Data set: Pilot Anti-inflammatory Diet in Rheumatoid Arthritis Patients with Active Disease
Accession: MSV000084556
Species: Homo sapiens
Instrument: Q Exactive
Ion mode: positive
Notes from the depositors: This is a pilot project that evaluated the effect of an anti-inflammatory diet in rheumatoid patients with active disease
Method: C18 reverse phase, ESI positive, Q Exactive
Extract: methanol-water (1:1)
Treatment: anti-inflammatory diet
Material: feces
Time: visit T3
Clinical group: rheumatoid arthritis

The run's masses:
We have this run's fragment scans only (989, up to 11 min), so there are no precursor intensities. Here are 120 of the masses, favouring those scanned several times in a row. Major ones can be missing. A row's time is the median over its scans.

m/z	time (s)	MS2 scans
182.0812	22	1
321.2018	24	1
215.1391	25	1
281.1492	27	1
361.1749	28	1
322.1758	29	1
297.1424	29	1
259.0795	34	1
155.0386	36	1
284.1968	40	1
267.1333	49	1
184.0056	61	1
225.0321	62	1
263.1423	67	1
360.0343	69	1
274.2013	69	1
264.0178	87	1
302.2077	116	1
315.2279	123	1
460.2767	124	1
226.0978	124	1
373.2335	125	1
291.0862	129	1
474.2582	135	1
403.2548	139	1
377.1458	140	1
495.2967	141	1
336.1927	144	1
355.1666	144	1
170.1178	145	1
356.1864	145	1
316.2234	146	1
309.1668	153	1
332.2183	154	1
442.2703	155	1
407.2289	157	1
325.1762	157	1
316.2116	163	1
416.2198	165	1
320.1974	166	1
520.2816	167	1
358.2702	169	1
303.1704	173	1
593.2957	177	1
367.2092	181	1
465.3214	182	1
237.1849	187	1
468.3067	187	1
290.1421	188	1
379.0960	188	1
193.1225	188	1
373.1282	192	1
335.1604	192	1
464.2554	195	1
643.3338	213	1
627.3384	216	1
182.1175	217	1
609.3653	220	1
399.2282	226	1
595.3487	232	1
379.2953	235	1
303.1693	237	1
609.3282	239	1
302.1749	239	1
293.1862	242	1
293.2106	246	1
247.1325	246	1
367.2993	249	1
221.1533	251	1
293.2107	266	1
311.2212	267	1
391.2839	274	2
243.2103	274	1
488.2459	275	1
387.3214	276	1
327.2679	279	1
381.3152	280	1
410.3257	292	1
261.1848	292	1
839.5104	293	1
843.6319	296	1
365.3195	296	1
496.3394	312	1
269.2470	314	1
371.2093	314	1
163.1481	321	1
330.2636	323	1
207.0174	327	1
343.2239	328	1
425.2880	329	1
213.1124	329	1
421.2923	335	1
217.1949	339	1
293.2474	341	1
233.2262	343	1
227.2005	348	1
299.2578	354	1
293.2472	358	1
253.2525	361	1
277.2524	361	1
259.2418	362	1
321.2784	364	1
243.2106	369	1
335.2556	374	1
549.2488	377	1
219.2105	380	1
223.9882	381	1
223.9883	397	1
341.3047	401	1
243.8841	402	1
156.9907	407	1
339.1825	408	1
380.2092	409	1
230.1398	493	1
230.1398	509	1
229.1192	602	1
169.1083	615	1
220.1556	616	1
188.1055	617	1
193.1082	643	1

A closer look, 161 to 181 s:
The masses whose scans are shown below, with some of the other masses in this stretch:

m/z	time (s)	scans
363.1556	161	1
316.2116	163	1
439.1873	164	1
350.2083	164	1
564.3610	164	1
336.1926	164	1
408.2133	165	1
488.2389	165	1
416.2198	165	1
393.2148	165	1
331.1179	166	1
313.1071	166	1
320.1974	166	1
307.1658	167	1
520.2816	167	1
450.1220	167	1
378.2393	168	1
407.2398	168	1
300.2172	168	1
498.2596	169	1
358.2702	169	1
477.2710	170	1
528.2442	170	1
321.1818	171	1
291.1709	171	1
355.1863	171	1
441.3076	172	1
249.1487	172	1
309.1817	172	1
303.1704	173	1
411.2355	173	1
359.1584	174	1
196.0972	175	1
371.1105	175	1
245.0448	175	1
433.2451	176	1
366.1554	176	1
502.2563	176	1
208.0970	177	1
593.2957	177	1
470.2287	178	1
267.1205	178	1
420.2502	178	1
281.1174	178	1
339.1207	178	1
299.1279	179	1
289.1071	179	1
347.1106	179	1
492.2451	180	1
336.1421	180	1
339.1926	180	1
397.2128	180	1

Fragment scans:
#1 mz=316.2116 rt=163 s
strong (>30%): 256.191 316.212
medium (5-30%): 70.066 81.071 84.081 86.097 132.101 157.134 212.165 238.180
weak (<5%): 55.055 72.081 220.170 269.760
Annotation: Ion formula probably C16H30NO5+.
Peak formulas, by exact mass: 316.212 C16H30NO5+ precursor; 256.191 C14H26NO3+ loss of C2H4O2; 238.180 C14H24NO2+ loss of C2H6O3; 220.170 C14H22NO+; 212.165 C12H22NO2+ loss of C4H8O3; 132.101 C6H14NO2+ loss of C10H16O3; 86.097 C5H12N+; 84.081 C5H10N+; 81.071 C6H9+; 72.081 C4H10N+; 70.066 C4H8N+; 55.055 C4H7+

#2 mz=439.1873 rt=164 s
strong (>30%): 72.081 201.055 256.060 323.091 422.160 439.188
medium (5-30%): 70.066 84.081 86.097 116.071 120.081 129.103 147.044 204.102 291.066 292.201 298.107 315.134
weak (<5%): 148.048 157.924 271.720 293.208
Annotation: Likely formula C24H26N2O6 ([M+H]+, ion C24H27N2O6+).
Peak formulas, by exact mass: 439.188 C24H27N2O6+ precursor; 422.160 C24H24NO6+ loss of NH3; 323.091 C19H15O5+ loss of C5H12N2O; 315.134 C17H19N2O4+ loss of C7H8O2; 291.066 C18H11O4+ loss of C6H16N2O2; 256.060 C14H10NO4+ loss of C10H17NO2; 204.102 C12H14NO2+; 201.055 C12H9O3+; 147.044 C9H7O2+; 129.103 C6H13N2O+; 120.081 C8H10N+; 116.071 C5H10NO2+; 86.097 C5H12N+; 84.081 C5H10N+; 72.081 C4H10N+; 70.066 C4H8N+

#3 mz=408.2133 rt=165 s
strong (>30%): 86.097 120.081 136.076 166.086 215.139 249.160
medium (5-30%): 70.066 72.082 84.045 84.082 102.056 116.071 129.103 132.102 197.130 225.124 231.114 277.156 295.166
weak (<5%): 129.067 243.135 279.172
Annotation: Likely formula C20H29N3O6 ([M+H]+, ion C20H30N3O6+). Likely class: Polypeptides.
Peak formulas, by exact mass: 295.166 C15H23N2O4+ loss of C5H7NO2; 277.156 C15H21N2O3+ loss of C5H9NO3; 249.160 C14H21N2O2+ loss of C6H9NO4; 243.135 C11H19N2O4+ loss of C9H11NO2; 231.114 C13H15N2O2+ loss of C7H15NO4; 225.124 C11H17N2O3+ loss of C9H13NO3; 215.139 C10H19N2O3+ loss of C10H11NO3; 166.086 C9H12NO2+; 136.076 C8H10NO+; 132.102 C6H14NO2+; 129.103 C6H13N2O+; 129.067 C5H9N2O2+; 120.081 C8H10N+; 116.071 C5H10NO2+; 102.056 C4H8NO2+; 86.097 C5H12N+; 84.082 C5H10N+; 84.045 C4H6NO+; 72.082 C4H10N+; 70.066 C4H8N+
Ranked candidates for C20H29N3O6 [M+H]+: 10% Glu-Phe-Ile, CCC(C)C(NC(=O)C(Cc1ccccc1)NC(=O)C(N)CCC(=O)O)C(=O)O; 7% Glu-Ile-Phe, CCC(C)C(NC(=O)C(N)CCC(=O)O)C(=O)NC(Cc1ccccc1)C(=O)O; 83% other

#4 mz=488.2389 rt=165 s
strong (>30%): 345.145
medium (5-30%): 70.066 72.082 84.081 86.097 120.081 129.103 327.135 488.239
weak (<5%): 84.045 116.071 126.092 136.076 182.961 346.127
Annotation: Candidate ion formulas, none certain: C25H34N3O7+ 0.29. Low-mass fragments fit 129.103 C6H13N2O+, 120.081 C8H10N+, 86.097 C5H12N+, 84.081 C5H10N+, 72.082 C4H10N+, 70.066 C4H8N+.

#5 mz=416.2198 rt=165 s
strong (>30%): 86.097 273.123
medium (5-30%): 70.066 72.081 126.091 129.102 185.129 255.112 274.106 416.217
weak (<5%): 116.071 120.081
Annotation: Low-mass fragments fit 129.102 C6H13N2O+, 126.091 C7H12NO+, 86.097 C5H12N+, 72.081 C4H10N+, 70.066 C4H8N+.

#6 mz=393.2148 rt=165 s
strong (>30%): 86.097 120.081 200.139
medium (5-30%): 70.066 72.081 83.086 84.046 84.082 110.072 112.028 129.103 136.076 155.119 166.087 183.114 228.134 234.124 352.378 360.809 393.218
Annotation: [M+H]+ of C19H28N4O5; a weak lead is Asn-Ile-Phe, CCC(C)C(NC(=O)C(N)CC(N)=O)C(=O)NC(Cc1ccccc1)C(=O)O or something close to it. Likely class: Polypeptides.
Peak formulas, by exact mass: 393.218 C19H29N4O5+ precursor; 234.124 C12H16N3O2+ loss of C7H13NO3; 228.134 C10H18N3O3+ loss of C9H11NO2; 200.139 C9H18N3O2+ loss of C10H11NO3; 183.114 C9H15N2O2+; 166.087 C9H12NO2+; 155.119 C8H15N2O+; 136.076 C8H10NO+; 129.103 C6H13N2O+; 120.081 C8H10N+; 110.072 C5H8N3+; 86.097 C5H12N+; 84.082 C5H10N+; 84.046 C4H6NO+; 83.086 C6H11+; 72.081 C4H10N+; 70.066 C4H8N+
Ranked candidates for C19H28N4O5 [M+H]+: 9% Asn-Ile-Phe, CCC(C)C(NC(=O)C(N)CC(N)=O)C(=O)NC(Cc1ccccc1)C(=O)O; 8% Asn-Leu-Phe, CC(C)CC(NC(=O)C(N)CC(N)=O)C(=O)NC(Cc1ccccc1)C(=O)O; 83% other

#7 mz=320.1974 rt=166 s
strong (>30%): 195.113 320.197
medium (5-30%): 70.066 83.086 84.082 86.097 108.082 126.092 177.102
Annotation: Candidate ion formulas, none certain: C17H26N3O3+ 0.20. Low-mass fragments fit 126.092 C7H12NO+, 108.082 C7H10N+, 84.082 C5H10N+, 83.086 C6H11+.

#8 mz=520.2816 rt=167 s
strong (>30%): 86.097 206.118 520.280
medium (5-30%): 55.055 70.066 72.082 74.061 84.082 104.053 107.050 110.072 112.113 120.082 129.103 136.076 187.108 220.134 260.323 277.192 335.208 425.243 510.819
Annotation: Low-mass fragments fit 136.076 C8H10NO+, 129.103 C6H13N2O+, 120.082 C8H10N+, 107.050 C7H7O+, 86.097 C5H12N+, 74.061 C3H8NO+.

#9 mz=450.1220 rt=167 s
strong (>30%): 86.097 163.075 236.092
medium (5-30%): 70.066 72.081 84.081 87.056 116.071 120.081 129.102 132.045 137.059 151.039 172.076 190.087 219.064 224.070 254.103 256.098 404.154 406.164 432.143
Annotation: Low-mass fragments fit 120.081 C8H10N+, 116.071 C5H10NO2+, 87.056 C3H7N2O+, 86.097 C5H12N+, 84.081 C5H10N+, 72.081 C4H10N+, 70.066 C4H8N+.

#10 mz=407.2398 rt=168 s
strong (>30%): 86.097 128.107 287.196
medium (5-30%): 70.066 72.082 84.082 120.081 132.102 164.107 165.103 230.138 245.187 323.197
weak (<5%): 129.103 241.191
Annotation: Mass differences fit C6H10O5 to 245.187. Low-mass fragments fit 165.103 C9H13N2O+, 164.107 C10H14NO+, 132.102 C6H14NO2+, 128.107 C7H14NO+, 120.081 C8H10N+, 86.097 C5H12N+, 84.082 C5H10N+.

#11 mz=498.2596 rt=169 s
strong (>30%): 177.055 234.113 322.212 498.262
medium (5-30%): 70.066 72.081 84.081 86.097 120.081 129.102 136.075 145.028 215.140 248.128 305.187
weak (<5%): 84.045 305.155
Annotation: Likely formula C27H35N3O6 ([M+H]+, ion C27H36N3O6+).
Peak formulas, by exact mass: 498.262 C27H36N3O6+ precursor; 322.212 C17H28N3O3+ loss of C10H8O3; 305.187 C17H25N2O3+ loss of C10H11NO3; 305.155 C21H21O2+ loss of C6H15N3O4; 248.128 C14H18NO3+; 234.113 C13H16NO3+; 215.140 C10H19N2O3+; 177.055 C10H9O3+; 145.028 C9H5O2+; 136.075 C8H10NO+; 129.102 C6H13N2O+; 120.081 C8H10N+; 86.097 C5H12N+; 84.081 C5H10N+; 84.045 C4H6NO+; 72.081 C4H10N+; 70.066 C4H8N+
Ranked candidates for C27H35N3O6 [M+H]+: 12% Di-feruloyl-spermidine, COc1cc(C=CC(=O)NCCCCNCCCNC(=O)C=Cc2ccc(O)c(OC)c2)ccc1O; 5% COc1cc(C=CC(=O)NCCCN(CCCCN)C(=O)C=Cc2ccc(O)c(OC)c2)ccc1O; 4% COc1cc(C=CC(=O)NCCCCN(CCCN)C(=O)C=Cc2ccc(O)c(OC)c2)ccc1O; 79% other

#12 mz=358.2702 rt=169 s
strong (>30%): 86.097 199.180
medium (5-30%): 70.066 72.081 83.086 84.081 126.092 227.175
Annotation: Likely formula C18H35N3O4 ([M+H]+, ion C18H36N3O4+).
Peak formulas, by exact mass: 227.175 C12H23N2O2+ loss of C6H13NO2; 199.180 C11H23N2O+ loss of C7H13NO3; 126.092 C7H12NO+; 86.097 C5H12N+; 84.081 C5H10N+; 83.086 C6H11+; 72.081 C4H10N+; 70.066 C4H8N+
Ranked candidates for C18H35N3O4 [M+H]+: 15% Leu-leu-leu, CC(C)CC(N)C(=O)NC(CC(C)C)C(=O)NC(CC(C)C)C(=O)O; 4% Ile-Ile-Ile, CCC(C)C(N)C(=O)NC(C(=O)NC(C(=O)O)C(C)CC)C(C)CC; 81% other

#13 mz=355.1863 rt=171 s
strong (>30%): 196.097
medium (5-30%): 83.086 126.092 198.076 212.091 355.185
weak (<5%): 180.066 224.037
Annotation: Ion formula probably C17H27N2O6+. This ion alone may not settle the call.
Peak formulas, by exact mass: 355.185 C17H27N2O6+ precursor; 212.091 C10H14NO4+ loss of C7H13NO2; 198.076 C9H12NO4+ loss of C8H15NO2; 196.097 C10H14NO3+ loss of C7H13NO3; 180.066 C9H10NO3+ loss of C8H17NO3; 126.092 C7H12NO+; 83.086 C6H11+

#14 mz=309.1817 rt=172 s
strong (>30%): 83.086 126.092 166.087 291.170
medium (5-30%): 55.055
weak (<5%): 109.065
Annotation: Ion formula probably C16H25N2O4+. This scan alone may not settle the call.
Peak formulas, by exact mass: 291.170 C16H23N2O3+ loss of H2O; 166.087 C9H12NO2+ loss of C7H13NO2; 126.092 C7H12NO+ loss of C9H13NO3; 109.065 C7H9O+; 83.086 C6H11+; 55.055 C4H7+

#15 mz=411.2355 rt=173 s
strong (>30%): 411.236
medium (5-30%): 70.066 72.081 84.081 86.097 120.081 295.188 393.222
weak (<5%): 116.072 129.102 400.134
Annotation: Candidate ion formulas, none certain: C18H31N6O5+ 0.16. Low-mass fragments fit 129.102 C6H13N2O+, 120.081 C8H10N+, 86.097 C5H12N+, 84.081 C5H10N+, 72.081 C4H10N+, 70.066 C4H8N+.

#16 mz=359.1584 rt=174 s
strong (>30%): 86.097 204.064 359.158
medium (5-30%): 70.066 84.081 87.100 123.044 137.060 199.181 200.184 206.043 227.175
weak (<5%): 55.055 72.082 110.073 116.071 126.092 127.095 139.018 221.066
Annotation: Likely formula C17H24N2O5 ([M+Na]+, ion C17H24N2NaO5+). This scan alone may not settle the call.
Peak formulas, by exact mass: 359.158 C17H24N2NaO5+ precursor; 206.043 C8H9NNaO4+ loss of C9H15NO; 204.064 C9H11NNaO3+ loss of C8H13NO2; 137.060 C8H9O2+; 126.092 C7H12NO+; 123.044 C7H7O2+; 116.071 C5H10NO2+; 86.097 C5H12N+; 84.081 C5H10N+; 72.082 C4H10N+; 70.066 C4H8N+; 55.055 C4H7+

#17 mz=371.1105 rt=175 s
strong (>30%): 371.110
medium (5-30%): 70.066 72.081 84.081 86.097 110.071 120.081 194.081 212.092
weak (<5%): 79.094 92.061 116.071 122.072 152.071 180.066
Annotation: Low-mass fragments fit 152.071 C8H10NO2+, 120.081 C8H10N+, 116.071 C5H10NO2+, 110.071 C5H8N3+, 86.097 C5H12N+, 84.081 C5H10N+, 72.081 C4H10N+, 70.066 C4H8N+.

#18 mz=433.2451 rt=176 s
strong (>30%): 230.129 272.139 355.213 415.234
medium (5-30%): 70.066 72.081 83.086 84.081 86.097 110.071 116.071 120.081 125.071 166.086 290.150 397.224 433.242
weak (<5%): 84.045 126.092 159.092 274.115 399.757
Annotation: Likely formula C22H32N4O5 ([M+H]+, ion C22H33N4O5+).
Peak formulas, by exact mass: 433.242 C22H33N4O5+ precursor; 415.234 C22H31N4O4+ loss of H2O; 397.224 C22H29N4O3+ loss of 2 H2O; 355.213 C20H27N4O2+ loss of C2H6O3; 290.150 C15H20N3O3+ loss of C7H13NO2; 272.139 C15H18N3O2+ loss of C7H15NO3; 230.129 C13H16N3O+; 166.086 C9H12NO2+; 159.092 C10H11N2+; 126.092 C7H12NO+; 125.071 C6H9N2O+; 120.081 C8H10N+; 116.071 C5H10NO2+; 110.071 C5H8N3+; 86.097 C5H12N+; 84.081 C5H10N+; 84.045 C4H6NO+; 83.086 C6H11+; 72.081 C4H10N+; 70.066 C4H8N+

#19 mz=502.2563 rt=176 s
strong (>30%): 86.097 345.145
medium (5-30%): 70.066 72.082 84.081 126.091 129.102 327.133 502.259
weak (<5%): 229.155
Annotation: Low-mass fragments fit 129.102 C6H13N2O+, 126.091 C7H12NO+, 86.097 C5H12N+, 84.081 C5H10N+, 72.082 C4H10N+, 70.066 C4H8N+.

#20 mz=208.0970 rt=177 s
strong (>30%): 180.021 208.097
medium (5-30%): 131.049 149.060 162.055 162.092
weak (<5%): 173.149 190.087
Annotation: Ion formula probably C11H14NO3+.

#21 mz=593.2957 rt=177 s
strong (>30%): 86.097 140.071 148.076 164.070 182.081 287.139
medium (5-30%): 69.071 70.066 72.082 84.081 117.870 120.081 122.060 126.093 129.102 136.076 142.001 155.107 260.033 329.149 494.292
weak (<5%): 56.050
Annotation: Low-mass fragments fit 155.107 C9H15O2+, 140.071 C7H10NO2+, 129.102 C6H13N2O+, 122.060 C7H8NO+, 120.081 C8H10N+, 86.097 C5H12N+, 84.081 C5H10N+, 72.082 C4H10N+.

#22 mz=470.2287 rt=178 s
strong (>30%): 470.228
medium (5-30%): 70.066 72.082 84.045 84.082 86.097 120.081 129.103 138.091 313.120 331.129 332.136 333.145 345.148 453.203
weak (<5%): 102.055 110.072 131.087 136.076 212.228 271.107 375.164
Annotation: Mass differences fit NH3 to 453.203. Low-mass fragments fit 138.091 C8H12NO+, 136.076 C8H10NO+, 129.103 C6H13N2O+, 120.081 C8H10N+, 102.055 C4H8NO2+, 86.097 C5H12N+, 84.082 C5H10N+, 84.045 C4H6NO+.

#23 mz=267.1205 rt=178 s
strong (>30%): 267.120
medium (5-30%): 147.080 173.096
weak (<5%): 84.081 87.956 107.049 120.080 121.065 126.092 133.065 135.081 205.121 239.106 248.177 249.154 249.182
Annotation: Low-mass fragments fit 84.081 C5H10N+.

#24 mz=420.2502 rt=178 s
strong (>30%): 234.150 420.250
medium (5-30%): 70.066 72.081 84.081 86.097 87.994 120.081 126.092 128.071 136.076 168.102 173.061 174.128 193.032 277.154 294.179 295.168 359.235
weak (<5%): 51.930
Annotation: Ion formula probably C22H34N3O5+. This scan alone may not settle the call.
Peak formulas, by exact mass: 420.250 C22H34N3O5+ precursor; 359.235 C21H31N2O3+ loss of CH3NO2; 277.154 C15H21N2O3+ loss of C7H13NO2; 234.150 C14H20NO2+ loss of C8H14N2O3; 174.128 C12H16N+; 173.061 C11H9O2+; 168.102 C9H14NO2+; 136.076 C8H10NO+; 128.071 C6H10NO2+; 126.092 C7H12NO+; 120.081 C8H10N+; 86.097 C5H12N+; 84.081 C5H10N+; 72.081 C4H10N+; 70.066 C4H8N+

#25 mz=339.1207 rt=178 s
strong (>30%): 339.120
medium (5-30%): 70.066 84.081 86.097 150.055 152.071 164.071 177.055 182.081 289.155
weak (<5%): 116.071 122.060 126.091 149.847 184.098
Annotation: Low-mass fragments fit 152.071 C8H10NO2+, 126.091 C7H12NO+, 122.060 C7H8NO+, 116.071 C5H10NO2+, 86.097 C5H12N+, 84.081 C5H10N+, 70.066 C4H8N+.

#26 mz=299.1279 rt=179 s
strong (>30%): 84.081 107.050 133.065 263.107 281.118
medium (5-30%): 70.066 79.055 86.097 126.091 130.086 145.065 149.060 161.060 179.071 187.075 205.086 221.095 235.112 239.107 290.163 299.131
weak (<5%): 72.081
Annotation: Mass differences fit H2O to 281.118, 2 H2O to 263.107, C2H4O2 to 239.107. Low-mass fragments fit 130.086 C6H12NO2+, 126.091 C7H12NO+, 107.050 C7H7O+, 86.097 C5H12N+, 84.081 C5H10N+, 79.055 C6H7+, 70.066 C4H8N+.

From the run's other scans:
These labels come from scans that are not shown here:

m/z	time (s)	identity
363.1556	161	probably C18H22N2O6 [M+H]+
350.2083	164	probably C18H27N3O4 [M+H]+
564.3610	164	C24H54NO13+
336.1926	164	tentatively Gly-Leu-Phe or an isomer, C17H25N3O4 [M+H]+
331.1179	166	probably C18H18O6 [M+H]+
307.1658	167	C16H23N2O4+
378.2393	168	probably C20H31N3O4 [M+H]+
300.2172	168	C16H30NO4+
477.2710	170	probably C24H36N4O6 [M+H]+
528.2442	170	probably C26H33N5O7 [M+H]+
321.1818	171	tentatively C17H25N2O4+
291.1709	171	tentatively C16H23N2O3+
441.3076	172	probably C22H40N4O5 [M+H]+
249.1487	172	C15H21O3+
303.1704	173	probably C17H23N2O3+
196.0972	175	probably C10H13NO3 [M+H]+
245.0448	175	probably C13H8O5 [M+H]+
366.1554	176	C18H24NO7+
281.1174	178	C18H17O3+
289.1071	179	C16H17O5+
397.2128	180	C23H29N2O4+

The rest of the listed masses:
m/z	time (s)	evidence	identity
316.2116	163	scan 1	tentatively C16H30NO5+
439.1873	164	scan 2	probably C24H26N2O6 [M+H]+
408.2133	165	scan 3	probably C20H29N3O6 [M+H]+
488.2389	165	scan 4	unassigned
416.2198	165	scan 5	unassigned
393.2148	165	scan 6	tentatively Asn-Ile-Phe or an isomer, C19H28N4O5 [M+H]+
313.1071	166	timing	probably [M+H-H2O]+ of the molecule that gives 331.1179 (C18H18O6)
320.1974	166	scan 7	unassigned
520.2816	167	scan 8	unassigned
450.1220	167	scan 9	unassigned
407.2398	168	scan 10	unassigned
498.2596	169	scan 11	probably C27H35N3O6 [M+H]+
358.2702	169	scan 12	probably C18H35N3O4 [M+H]+
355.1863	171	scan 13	tentatively C17H27N2O6+
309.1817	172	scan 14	tentatively C16H25N2O4+
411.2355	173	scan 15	unassigned
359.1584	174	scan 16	probably C17H24N2O5 [M+Na]+
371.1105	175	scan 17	unassigned
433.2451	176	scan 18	probably C22H32N4O5 [M+H]+
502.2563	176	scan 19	unassigned
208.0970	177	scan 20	tentatively C11H14NO3+
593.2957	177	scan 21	unassigned
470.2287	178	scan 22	unassigned
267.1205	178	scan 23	unassigned
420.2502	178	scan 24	tentatively C22H34N3O5+
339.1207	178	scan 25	unassigned
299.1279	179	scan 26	unassigned
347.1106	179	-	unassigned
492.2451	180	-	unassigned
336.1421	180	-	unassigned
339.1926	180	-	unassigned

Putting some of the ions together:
- At 166 s, 2 masses probably come from one molecule, C18H18O6: 331.1179 [M+H]+ and 313.1071 [M+H-H2O]+.